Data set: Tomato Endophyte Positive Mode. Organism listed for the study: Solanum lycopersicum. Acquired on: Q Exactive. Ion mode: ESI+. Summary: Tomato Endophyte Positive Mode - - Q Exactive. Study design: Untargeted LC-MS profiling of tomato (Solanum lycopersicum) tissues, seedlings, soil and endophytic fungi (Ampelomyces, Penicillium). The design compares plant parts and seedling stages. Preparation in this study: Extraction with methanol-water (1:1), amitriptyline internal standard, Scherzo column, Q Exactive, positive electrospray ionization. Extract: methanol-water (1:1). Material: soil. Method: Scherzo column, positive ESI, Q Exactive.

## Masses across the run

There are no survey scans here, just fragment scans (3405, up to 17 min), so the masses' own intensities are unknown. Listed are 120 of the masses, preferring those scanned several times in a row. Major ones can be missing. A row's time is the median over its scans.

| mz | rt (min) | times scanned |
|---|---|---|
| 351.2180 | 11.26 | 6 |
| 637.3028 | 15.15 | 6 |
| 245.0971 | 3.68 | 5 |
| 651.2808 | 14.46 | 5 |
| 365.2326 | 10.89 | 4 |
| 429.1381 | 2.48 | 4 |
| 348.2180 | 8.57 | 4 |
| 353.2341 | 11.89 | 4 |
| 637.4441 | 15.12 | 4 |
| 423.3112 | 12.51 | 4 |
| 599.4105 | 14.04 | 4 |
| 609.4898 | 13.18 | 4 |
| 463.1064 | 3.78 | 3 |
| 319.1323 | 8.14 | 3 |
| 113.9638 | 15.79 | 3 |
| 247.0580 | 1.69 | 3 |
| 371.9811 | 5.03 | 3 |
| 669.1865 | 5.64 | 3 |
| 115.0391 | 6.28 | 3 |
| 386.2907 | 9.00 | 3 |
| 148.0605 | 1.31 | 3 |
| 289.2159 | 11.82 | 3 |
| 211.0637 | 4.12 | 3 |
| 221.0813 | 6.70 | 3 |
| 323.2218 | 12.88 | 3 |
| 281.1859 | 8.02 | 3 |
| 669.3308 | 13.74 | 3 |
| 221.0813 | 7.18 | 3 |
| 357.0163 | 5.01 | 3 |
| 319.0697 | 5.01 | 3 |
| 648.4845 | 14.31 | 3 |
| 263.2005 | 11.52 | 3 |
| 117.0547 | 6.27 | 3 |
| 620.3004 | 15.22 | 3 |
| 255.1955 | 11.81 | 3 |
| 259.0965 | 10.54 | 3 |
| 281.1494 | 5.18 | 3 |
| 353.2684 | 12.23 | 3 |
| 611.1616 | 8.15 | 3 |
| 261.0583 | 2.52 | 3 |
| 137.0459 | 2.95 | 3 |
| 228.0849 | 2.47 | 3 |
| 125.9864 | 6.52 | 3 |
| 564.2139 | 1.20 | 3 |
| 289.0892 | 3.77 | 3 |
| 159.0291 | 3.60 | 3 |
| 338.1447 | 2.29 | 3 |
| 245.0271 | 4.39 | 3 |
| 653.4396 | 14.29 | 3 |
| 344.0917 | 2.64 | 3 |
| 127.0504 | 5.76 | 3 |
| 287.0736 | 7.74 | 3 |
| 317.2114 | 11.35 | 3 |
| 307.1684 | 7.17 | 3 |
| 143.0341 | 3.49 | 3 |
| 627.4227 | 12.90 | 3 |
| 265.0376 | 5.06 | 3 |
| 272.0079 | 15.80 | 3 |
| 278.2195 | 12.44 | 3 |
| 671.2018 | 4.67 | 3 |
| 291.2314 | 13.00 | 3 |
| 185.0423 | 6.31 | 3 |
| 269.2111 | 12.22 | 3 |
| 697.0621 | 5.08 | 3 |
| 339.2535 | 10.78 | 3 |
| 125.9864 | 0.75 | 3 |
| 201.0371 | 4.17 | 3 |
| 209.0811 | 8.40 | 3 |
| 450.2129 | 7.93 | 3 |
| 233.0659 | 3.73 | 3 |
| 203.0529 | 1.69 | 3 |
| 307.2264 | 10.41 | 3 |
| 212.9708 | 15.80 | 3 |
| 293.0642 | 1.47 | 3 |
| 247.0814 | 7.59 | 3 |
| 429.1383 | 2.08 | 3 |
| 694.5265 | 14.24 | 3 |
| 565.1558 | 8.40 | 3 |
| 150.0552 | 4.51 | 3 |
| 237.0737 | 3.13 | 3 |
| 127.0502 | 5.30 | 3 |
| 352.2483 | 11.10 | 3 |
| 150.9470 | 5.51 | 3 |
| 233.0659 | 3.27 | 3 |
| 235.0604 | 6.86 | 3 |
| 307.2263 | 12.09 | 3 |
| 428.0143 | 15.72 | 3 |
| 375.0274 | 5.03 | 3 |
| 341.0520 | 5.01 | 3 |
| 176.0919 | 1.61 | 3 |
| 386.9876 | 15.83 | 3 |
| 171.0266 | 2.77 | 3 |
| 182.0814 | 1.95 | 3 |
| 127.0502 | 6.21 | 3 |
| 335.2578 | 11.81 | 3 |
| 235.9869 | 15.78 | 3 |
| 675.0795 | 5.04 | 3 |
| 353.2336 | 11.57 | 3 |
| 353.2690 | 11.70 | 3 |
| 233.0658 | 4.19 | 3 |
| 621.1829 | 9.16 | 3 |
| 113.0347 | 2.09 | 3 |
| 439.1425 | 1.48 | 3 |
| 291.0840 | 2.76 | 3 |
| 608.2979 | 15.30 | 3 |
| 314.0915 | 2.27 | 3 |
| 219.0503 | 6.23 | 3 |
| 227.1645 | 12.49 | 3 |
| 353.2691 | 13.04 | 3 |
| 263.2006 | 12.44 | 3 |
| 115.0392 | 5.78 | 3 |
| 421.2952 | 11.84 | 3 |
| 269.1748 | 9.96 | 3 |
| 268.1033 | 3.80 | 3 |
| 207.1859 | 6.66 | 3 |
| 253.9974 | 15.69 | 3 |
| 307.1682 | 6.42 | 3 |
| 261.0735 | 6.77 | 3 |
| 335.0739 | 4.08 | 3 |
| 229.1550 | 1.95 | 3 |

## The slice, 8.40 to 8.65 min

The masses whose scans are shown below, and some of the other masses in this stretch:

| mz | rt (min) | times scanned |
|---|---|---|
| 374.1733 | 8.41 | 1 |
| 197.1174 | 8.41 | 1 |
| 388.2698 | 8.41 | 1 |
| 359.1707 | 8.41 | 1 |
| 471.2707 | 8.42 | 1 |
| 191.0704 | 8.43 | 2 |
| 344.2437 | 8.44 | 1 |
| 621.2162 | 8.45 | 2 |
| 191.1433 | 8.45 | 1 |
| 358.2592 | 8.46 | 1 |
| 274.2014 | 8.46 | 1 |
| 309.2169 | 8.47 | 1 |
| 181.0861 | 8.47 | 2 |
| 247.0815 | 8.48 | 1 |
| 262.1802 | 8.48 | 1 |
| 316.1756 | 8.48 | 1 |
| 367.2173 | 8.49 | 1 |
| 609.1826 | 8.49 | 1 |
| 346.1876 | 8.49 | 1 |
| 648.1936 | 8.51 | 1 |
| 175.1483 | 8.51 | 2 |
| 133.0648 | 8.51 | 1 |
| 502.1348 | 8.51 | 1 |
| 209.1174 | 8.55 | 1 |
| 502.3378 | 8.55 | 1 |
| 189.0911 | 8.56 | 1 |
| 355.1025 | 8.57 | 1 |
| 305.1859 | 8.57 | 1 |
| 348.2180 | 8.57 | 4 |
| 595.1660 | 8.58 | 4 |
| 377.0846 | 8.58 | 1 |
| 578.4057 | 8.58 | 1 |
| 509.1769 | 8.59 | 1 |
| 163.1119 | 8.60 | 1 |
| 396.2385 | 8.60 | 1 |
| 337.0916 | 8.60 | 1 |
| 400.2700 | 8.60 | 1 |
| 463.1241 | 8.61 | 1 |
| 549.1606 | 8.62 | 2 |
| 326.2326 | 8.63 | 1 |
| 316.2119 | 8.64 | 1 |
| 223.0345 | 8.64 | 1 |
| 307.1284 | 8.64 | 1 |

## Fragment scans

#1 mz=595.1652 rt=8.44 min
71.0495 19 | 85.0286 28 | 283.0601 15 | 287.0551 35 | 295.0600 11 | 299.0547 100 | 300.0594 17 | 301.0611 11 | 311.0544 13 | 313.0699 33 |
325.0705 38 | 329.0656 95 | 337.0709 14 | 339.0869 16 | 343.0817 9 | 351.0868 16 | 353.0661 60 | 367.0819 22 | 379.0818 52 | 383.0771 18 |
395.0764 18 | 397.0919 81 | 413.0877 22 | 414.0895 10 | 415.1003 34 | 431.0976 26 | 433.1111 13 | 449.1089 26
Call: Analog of isovitexin 2''-O-rhamnoside (CC1OC(OC2C(c3c(O)cc4oc(-c5ccc(O)cc5)cc(=O)c4c3O)OC(CO)C(O)C2O)C(O)C(O)C1O); mass difference +15.9949, +O. (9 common, 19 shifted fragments) Formula C27H30O15, [M+H]+. Reads as an extra oxygen (hydroxylated or oxidized form). Treat the relationship as a lead only.
Peak formulas, by exact mass: m/z 71.0495 C4H7O+ | m/z 85.0286 C4H5O2+ | m/z 283.0601 C16H11O5+ | m/z 287.0551 C15H11O6+ | m/z 295.0600 C17H11O5+ | m/z 299.0547 C16H11O6+ | m/z 311.0544 C17H11O6+ | m/z 313.0699 C17H13O6+ | m/z 325.0705 C18H13O6+ | m/z 329.0656 C17H13O7+ | m/z 337.0709 C19H13O6+ | m/z 339.0869 C19H15O6+ | m/z 351.0868 C20H15O6+ | m/z 353.0661 C19H13O7+ | m/z 367.0819 C20H15O7+ | m/z 383.0771 C20H15O8+ | m/z 397.0919 C21H17O8+ | m/z 413.0877 C21H17O9+ | m/z 431.0976 C21H19O10+ | m/z 449.1089 C21H21O11+

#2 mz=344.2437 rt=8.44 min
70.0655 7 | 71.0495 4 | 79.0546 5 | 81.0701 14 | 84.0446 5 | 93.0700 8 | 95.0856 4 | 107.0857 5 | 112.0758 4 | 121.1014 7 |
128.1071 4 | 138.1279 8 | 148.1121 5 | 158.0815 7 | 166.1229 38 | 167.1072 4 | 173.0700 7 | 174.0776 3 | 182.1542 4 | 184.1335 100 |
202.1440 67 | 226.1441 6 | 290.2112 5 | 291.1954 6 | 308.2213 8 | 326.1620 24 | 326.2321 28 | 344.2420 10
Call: Likely formula C18H33NO5 ([M+H]+, ion C18H34NO5+).
Peak formulas, by exact mass: m/z 70.0655 C4H8N+ | m/z 71.0495 C4H7O+ | m/z 79.0546 C6H7+ | m/z 81.0701 C6H9+ | m/z 84.0446 C4H6NO+ | m/z 93.0700 C7H9+ | m/z 95.0856 C7H11+ | m/z 107.0857 C8H11+ | m/z 121.1014 C9H13+ | m/z 128.1071 C7H14NO+ | m/z 138.1279 C9H16N+ | m/z 148.1121 C10H14N+ | m/z 158.0815 C7H12NO3+ | m/z 166.1229 C10H16NO+ | m/z 182.1542 C11H20NO+ | m/z 184.1335 C10H18NO2+ | m/z 202.1440 C10H20NO3+ | m/z 226.1441 C12H20NO3+ | m/z 290.2112 C18H28NO2+ | m/z 291.1954 C18H27O3+ | m/z 308.2213 C18H30NO3+ | m/z 326.2321 C18H32NO4+ | m/z 344.2420 C18H34NO5+ (precursor)

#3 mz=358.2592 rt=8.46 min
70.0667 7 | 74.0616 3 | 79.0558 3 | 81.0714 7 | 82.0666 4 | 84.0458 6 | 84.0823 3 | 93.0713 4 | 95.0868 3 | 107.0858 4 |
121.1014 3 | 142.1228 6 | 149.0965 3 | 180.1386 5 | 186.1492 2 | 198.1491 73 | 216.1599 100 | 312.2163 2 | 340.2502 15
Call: Likely formula C19H35NO5 ([M+H]+, ion C19H36NO5+).
Peak formulas, by exact mass: m/z 142.1228 C8H16NO+ | m/z 180.1386 C11H18NO+ | m/z 198.1491 C11H20NO2+ | m/z 216.1599 C11H22NO3+ | m/z 340.2502 C19H34NO4+

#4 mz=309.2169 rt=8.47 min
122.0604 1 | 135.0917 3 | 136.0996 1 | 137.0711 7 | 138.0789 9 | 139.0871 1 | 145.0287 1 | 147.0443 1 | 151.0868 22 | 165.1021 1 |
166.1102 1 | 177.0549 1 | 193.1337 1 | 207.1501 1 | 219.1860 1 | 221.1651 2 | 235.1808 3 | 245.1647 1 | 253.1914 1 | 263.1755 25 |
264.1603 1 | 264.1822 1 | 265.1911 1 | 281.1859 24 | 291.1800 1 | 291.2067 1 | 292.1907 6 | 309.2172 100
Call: Formula C17H28N2O3 ([M+H]+), rings plus double bonds: 5. No structure assigned.
Peak formulas, by exact mass: m/z 135.0917 C8H11N2+ | m/z 137.0711 C7H9N2O+ | m/z 138.0789 C7H10N2O+• | m/z 151.0868 C8H11N2O+ | m/z 221.1651 C13H21N2O+ | m/z 235.1808 C14H23N2O+ | m/z 263.1755 C15H23N2O2+ | m/z 281.1859 C15H25N2O3+ | m/z 291.2067 C17H27N2O2+ | m/z 292.1907 C17H26NO3+ | m/z 309.2172 C17H29N2O3+ (precursor)

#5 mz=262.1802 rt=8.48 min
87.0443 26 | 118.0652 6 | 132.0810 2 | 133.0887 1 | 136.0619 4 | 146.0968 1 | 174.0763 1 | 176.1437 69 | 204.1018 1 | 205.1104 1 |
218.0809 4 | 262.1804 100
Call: The ion is C16H24NO2+.
Peak formulas, by exact mass: m/z 87.0443 C4H7O2+ | m/z 118.0652 C8H8N+ | m/z 176.1437 C12H18N+ | m/z 262.1804 C16H24NO2+ (precursor)

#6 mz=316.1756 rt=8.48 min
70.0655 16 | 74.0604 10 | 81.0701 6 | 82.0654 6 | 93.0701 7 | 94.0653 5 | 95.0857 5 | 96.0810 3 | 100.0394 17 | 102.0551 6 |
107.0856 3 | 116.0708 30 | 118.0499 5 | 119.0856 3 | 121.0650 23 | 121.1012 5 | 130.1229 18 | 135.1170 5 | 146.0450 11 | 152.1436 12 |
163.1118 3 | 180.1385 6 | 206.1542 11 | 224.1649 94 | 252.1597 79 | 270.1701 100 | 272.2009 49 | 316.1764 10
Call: Likely formula C15H25NO6 ([M+H]+, ion C15H26NO6+). Class: Carboxylic acids and derivatives.
Possible structures for C15H25NO6 [M+H]+ (probability): C=CCCCCCCCC(NC(CC(=O)O)C(=O)O)C(=O)O (in silico) (12%) | CC(CCCC(C)C1CNC(C(=O)O)C1CC(=O)O)C(=O)O (10%) | not listed (78%)
Peak formulas, by exact mass: m/z 70.0655 C4H8N+ | m/z 74.0604 C3H8NO+ | m/z 81.0701 C6H9+ | m/z 82.0654 C5H8N+ | m/z 93.0701 C7H9+ | m/z 94.0653 C6H8N+ | m/z 95.0857 C7H11+ | m/z 100.0394 C4H6NO2+ | m/z 102.0551 C4H8NO2+ | m/z 116.0708 C5H10NO2+ | m/z 118.0499 C4H8NO3+ | m/z 121.0650 C8H9O+ | m/z 121.1012 C9H13+ | m/z 130.1229 C7H16NO+ | m/z 135.1170 C10H15+ | m/z 146.0450 C5H8NO4+ | m/z 152.1436 C10H18N+ | m/z 180.1385 C11H18NO+ | m/z 206.1542 C13H20NO+ | m/z 224.1649 C13H22NO2+ | m/z 252.1597 C14H22NO3+ | m/z 270.1701 C14H24NO4+ | m/z 316.1764 C15H26NO6+ (precursor)

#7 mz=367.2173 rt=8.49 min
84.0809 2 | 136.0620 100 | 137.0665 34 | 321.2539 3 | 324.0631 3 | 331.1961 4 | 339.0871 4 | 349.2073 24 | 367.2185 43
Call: Mass differences fit H2O to 349.2073. Small ions: 136.0620 C5H6N5+.

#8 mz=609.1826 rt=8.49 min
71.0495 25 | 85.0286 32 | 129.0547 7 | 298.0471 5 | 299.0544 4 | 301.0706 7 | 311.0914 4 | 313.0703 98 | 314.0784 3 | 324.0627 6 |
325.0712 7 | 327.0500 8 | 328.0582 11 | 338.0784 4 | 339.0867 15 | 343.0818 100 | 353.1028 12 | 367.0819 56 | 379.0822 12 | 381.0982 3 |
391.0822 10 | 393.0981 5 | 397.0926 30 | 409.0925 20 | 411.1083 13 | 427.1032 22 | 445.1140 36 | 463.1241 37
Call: [M+H]+ of C28H32O15; a weak lead is COc1cc2oc(-c3ccc(O)c(O)c3)cc(=O)c2c(O)c1C1OC(CO)C(O)C(O)C1OC1OC(C)C(O)C(O)C1O or something close to it.
Peak formulas, by exact mass: m/z 71.0495 C4H7O+ | m/z 85.0286 C4H5O2+ | m/z 129.0547 C6H9O3+ | m/z 299.0544 C16H11O6+ | m/z 301.0706 C16H13O6+ | m/z 311.0914 C18H15O5+ | m/z 313.0703 C17H13O6+ | m/z 325.0712 C18H13O6+ | m/z 327.0500 C17H11O7+ | m/z 328.0582 C17H12O7+• | m/z 339.0867 C19H15O6+ | m/z 343.0818 C18H15O7+ | m/z 353.1028 C20H17O6+ | m/z 367.0819 C20H15O7+ | m/z 397.0926 C21H17O8+ | m/z 411.1083 C22H19O8+ | m/z 427.1032 C22H19O9+ | m/z 445.1140 C22H21O10+ | m/z 463.1241 C22H23O11+

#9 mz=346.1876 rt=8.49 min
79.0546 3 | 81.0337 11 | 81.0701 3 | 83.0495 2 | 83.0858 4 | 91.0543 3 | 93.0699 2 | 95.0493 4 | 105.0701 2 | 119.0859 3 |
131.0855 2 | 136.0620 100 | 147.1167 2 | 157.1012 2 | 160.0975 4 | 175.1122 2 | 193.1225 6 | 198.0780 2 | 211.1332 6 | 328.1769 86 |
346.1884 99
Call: Mass differences fit H2O to 328.1769. Candidate ion formulas, none certain: C17H24N5O3+ 0.66. The first would be C17H23N5O3 as [M+H]+. Under C17H24N5O3+: assigned product ions: 328.1769 C17H22N5O2+, 211.1332 C12H19O3+, 193.1225 C12H17O2+, 136.0620 C5H6N5+, 95.0493 C6H7O+, 81.0337 C5H5O+.

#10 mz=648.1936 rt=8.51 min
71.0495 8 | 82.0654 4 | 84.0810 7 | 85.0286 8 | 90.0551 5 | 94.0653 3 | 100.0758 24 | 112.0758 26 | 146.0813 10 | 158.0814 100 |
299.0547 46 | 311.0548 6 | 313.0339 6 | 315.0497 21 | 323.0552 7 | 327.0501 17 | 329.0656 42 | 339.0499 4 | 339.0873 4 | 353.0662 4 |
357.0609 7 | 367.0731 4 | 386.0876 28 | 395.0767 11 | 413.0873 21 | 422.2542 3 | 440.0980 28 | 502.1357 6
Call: Candidate ion formulas, none certain: C30H34NO15+ 0.73. Under C30H34NO15+: fragment formulas: 502.1357 C24H24NO11+, 440.0980 C22H18NO9+, 413.0873 C21H17O9+, 395.0767 C21H15O8+, 386.0876 C19H16NO8+, 367.0731 C9H19O15+, 357.0609 C18H13O8+, 353.0662 C19H13O7+, 339.0499 C18H11O7+, 329.0656 C17H13O7+, 327.0501 C17H11O7+, 323.0552 C18H11O6+, 315.0497 C16H11O7+, 313.0339 C16H9O7+, 311.0548 C17H11O6+, 299.0547 C16H11O6+, 158.0814 C7H12NO3+, 85.0286 C4H5O2+, 71.0495 C4H7O+.

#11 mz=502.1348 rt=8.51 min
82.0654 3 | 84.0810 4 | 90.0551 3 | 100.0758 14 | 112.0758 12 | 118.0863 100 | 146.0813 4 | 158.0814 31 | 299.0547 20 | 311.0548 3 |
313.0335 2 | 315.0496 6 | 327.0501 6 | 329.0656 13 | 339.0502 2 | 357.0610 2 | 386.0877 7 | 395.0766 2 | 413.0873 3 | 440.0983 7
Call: Likely formula C24H23NO11 ([M+H]+, ion C24H24NO11+).
Peak formulas, by exact mass: m/z 84.0810 C5H10N+ | m/z 100.0758 C5H10NO+ | m/z 112.0758 C6H10NO+ | m/z 118.0863 C5H12NO2+ | m/z 146.0813 C6H12NO3+ | m/z 158.0814 C7H12NO3+ | m/z 299.0547 C16H11O6+ | m/z 315.0496 C16H11O7+ | m/z 327.0501 C17H11O7+ | m/z 329.0656 C17H13O7+ | m/z 386.0877 C19H16NO8+ | m/z 440.0983 C22H18NO9+

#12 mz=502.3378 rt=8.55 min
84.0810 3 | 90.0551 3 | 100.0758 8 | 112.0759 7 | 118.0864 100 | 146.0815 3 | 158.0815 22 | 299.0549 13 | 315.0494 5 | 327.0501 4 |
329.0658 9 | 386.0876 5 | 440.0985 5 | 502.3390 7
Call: Tentative composition C26H48NO8+.
Possible structures for C26H47NO8 [M+H]+ (probability): CCCCCCCC(=O)OC1C(O)OC(COC(=O)CCN(C)C)C1OC(=O)CCCCCCC (16%) | not listed (84%)
Peak formulas, by exact mass: m/z 100.0758 C5H10NO+ | m/z 112.0759 C6H10NO+ | m/z 118.0864 C5H12NO2+ | m/z 158.0815 C7H12NO3+ | m/z 502.3390 C26H48NO8+ (precursor)

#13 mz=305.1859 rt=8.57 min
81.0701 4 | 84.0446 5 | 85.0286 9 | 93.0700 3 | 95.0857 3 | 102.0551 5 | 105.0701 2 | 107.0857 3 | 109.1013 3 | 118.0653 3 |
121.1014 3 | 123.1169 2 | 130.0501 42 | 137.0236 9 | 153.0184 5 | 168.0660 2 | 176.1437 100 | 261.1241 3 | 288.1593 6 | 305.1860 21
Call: Likely formula C17H24N2O3 ([M+H]+, ion C17H25N2O3+).
Possible structures for C17H24N2O3 [M+H]+ (probability): NC(CCC(=O)Nc1ccc(C2CCCCC2)cc1)C(=O)O (in silico) (13%) | not listed (87%)
Peak formulas, by exact mass: m/z 81.0701 C6H9+ | m/z 84.0446 C4H6NO+ | m/z 85.0286 C4H5O2+ | m/z 102.0551 C4H8NO2+ | m/z 130.0501 C5H8NO3+ | m/z 137.0236 C7H5O3+ | m/z 176.1437 C12H18N+ | m/z 288.1593 C17H22NO3+ | m/z 305.1860 C17H25N2O3+ (precursor)

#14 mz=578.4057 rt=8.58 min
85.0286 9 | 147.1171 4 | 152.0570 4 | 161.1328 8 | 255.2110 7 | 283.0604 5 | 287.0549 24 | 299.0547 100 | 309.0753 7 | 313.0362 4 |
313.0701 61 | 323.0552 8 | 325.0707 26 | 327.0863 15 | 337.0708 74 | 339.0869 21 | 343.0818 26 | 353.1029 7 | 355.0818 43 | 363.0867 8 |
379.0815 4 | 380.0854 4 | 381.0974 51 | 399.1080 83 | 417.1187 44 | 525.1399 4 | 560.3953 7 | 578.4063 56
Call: Tentative composition C33H56NO7+. Much of the strong signal is not assigned to this ion.

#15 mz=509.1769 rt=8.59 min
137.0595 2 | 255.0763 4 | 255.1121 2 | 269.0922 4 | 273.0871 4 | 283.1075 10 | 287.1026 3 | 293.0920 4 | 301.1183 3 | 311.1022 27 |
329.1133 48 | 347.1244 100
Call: Likely formula C23H28N2O11 ([M+H]+, ion C23H29N2O11+).
Peak formulas, by exact mass: m/z 255.0763 C14H11N2O3+ | m/z 283.1075 C16H15N2O3+ | m/z 311.1022 C17H15N2O4+ | m/z 329.1133 C17H17N2O5+ | m/z 347.1244 C17H19N2O6+

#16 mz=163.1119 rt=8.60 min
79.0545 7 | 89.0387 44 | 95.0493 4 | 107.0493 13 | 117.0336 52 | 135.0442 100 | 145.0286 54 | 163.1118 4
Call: The ion is C11H15O+. This scan alone may not settle the call. Much of the strong signal is not assigned to this ion.

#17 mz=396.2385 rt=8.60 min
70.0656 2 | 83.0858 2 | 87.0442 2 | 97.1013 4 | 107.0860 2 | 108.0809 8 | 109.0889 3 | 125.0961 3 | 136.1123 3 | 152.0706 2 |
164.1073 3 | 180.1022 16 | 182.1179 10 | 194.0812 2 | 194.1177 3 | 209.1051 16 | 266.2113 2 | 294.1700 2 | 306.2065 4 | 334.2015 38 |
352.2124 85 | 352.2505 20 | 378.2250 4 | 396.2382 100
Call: Tentative composition C21H34NO6+.
Peak formulas, by exact mass: m/z 97.1013 C7H13+ | m/z 108.0809 C7H10N+ | m/z 180.1022 C10H14NO2+ | m/z 182.1179 C10H16NO2+ | m/z 209.1051 C11H15NO3+• | m/z 306.2065 C18H28NO3+ | m/z 334.2015 C19H28NO4+ | m/z 352.2124 C19H30NO5+ | m/z 396.2382 C21H34NO6+ (precursor)

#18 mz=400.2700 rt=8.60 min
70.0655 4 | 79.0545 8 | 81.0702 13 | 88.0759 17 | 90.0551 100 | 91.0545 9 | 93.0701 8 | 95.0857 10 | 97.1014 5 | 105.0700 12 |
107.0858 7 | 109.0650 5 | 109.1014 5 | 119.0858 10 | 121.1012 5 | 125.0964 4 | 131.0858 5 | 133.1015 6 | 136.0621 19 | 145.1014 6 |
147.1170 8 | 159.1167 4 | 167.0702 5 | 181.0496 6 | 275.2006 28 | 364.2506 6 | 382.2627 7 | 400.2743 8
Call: Tentative composition C21H38NO6+.
Peak formulas, by exact mass: m/z 79.0545 C6H7+ | m/z 81.0702 C6H9+ | m/z 88.0759 C4H10NO+ | m/z 90.0551 C3H8NO2+ | m/z 91.0545 C7H7+ | m/z 93.0701 C7H9+ | m/z 95.0857 C7H11+ | m/z 97.1014 C7H13+ | m/z 105.0700 C8H9+ | m/z 107.0858 C8H11+ | m/z 109.0650 C7H9O+ | m/z 109.1014 C8H13+ | m/z 119.0858 C9H11+ | m/z 121.1012 C9H13+ | m/z 131.0858 C10H11+ | m/z 133.1015 C10H13+ | m/z 145.1014 C11H13+ | m/z 147.1170 C11H15+ | m/z 159.1167 C12H15+ | m/z 167.0702 C9H11O3+ | m/z 181.0496 C9H9O4+ | m/z 275.2006 C18H27O2+ | m/z 400.2743 C21H38NO6+ (precursor)

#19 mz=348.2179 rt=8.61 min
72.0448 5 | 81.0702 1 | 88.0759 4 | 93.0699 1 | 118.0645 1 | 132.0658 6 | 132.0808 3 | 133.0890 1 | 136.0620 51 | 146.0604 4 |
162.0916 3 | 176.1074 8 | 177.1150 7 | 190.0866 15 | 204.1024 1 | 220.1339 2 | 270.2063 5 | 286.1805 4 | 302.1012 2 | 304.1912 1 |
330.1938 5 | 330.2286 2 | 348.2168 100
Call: Tentative composition C20H30NO4+. This scan alone may not settle the call.

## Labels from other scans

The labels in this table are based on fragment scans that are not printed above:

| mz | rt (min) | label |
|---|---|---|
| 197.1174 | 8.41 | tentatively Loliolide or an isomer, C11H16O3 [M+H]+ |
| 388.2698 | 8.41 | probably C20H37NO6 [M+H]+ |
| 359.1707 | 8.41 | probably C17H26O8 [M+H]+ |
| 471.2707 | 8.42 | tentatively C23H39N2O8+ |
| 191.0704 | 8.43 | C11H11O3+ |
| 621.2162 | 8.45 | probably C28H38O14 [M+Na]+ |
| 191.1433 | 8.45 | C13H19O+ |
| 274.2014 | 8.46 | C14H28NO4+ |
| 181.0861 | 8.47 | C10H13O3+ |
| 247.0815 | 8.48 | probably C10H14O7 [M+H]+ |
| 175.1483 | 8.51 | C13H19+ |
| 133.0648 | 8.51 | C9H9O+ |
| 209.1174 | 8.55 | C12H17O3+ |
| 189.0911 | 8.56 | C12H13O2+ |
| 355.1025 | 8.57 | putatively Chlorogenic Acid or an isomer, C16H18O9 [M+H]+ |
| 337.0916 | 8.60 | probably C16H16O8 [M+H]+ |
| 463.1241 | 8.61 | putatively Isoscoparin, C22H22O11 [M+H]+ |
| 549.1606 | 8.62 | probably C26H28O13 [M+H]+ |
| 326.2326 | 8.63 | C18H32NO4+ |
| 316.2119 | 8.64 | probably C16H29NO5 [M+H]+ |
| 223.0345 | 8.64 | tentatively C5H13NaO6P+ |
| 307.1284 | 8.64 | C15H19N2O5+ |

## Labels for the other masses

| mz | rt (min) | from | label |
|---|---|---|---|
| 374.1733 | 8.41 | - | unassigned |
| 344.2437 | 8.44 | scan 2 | probably C18H33NO5 [M+H]+ |
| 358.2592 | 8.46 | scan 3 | probably C19H35NO5 [M+H]+ |
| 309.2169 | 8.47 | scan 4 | probably C17H28N2O3 [M+H]+ |
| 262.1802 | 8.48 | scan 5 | C16H24NO2+ |
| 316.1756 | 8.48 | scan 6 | probably C15H25NO6 [M+H]+ |
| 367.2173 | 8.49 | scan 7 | unassigned |
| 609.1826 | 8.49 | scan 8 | tentatively COc1cc2oc(-c3ccc(O)c(O)c3)cc(=O)c2c(O)c1C1OC(CO)C(O)C(O)C1OC1OC(C)C(O)C(O)C1O or an isomer, C28H32O15 [M+H]+ |
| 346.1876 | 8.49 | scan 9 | unassigned |
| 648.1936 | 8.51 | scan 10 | unassigned |
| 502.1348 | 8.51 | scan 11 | probably C24H23NO11 [M+H]+ |
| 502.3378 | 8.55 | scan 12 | tentatively C26H48NO8+ |
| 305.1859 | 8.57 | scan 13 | probably C17H24N2O3 [M+H]+ |
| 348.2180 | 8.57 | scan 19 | tentatively C20H30NO4+ |
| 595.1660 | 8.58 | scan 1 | probably C27H30O15 [M+H]+ |
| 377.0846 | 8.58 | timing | probably [M+Na]+ of the molecule that gives 355.1025 (putatively Chlorogenic Acid or an isomer) |
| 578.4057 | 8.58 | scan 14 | tentatively C33H56NO7+ (the spectrum may be mixed) |
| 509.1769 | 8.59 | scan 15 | probably C23H28N2O11 [M+H]+ |
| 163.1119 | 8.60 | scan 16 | probably C11H15O+ (the spectrum may be mixed) |
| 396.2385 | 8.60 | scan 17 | tentatively C21H34NO6+ |
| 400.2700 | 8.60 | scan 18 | tentatively C21H38NO6+ |

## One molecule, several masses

- At 8.57 min, 2 masses probably come from one molecule, putatively Chlorogenic Acid or an isomer (C16H18O9): 355.1025 [M+H]+ and 377.0846 [M+Na]+.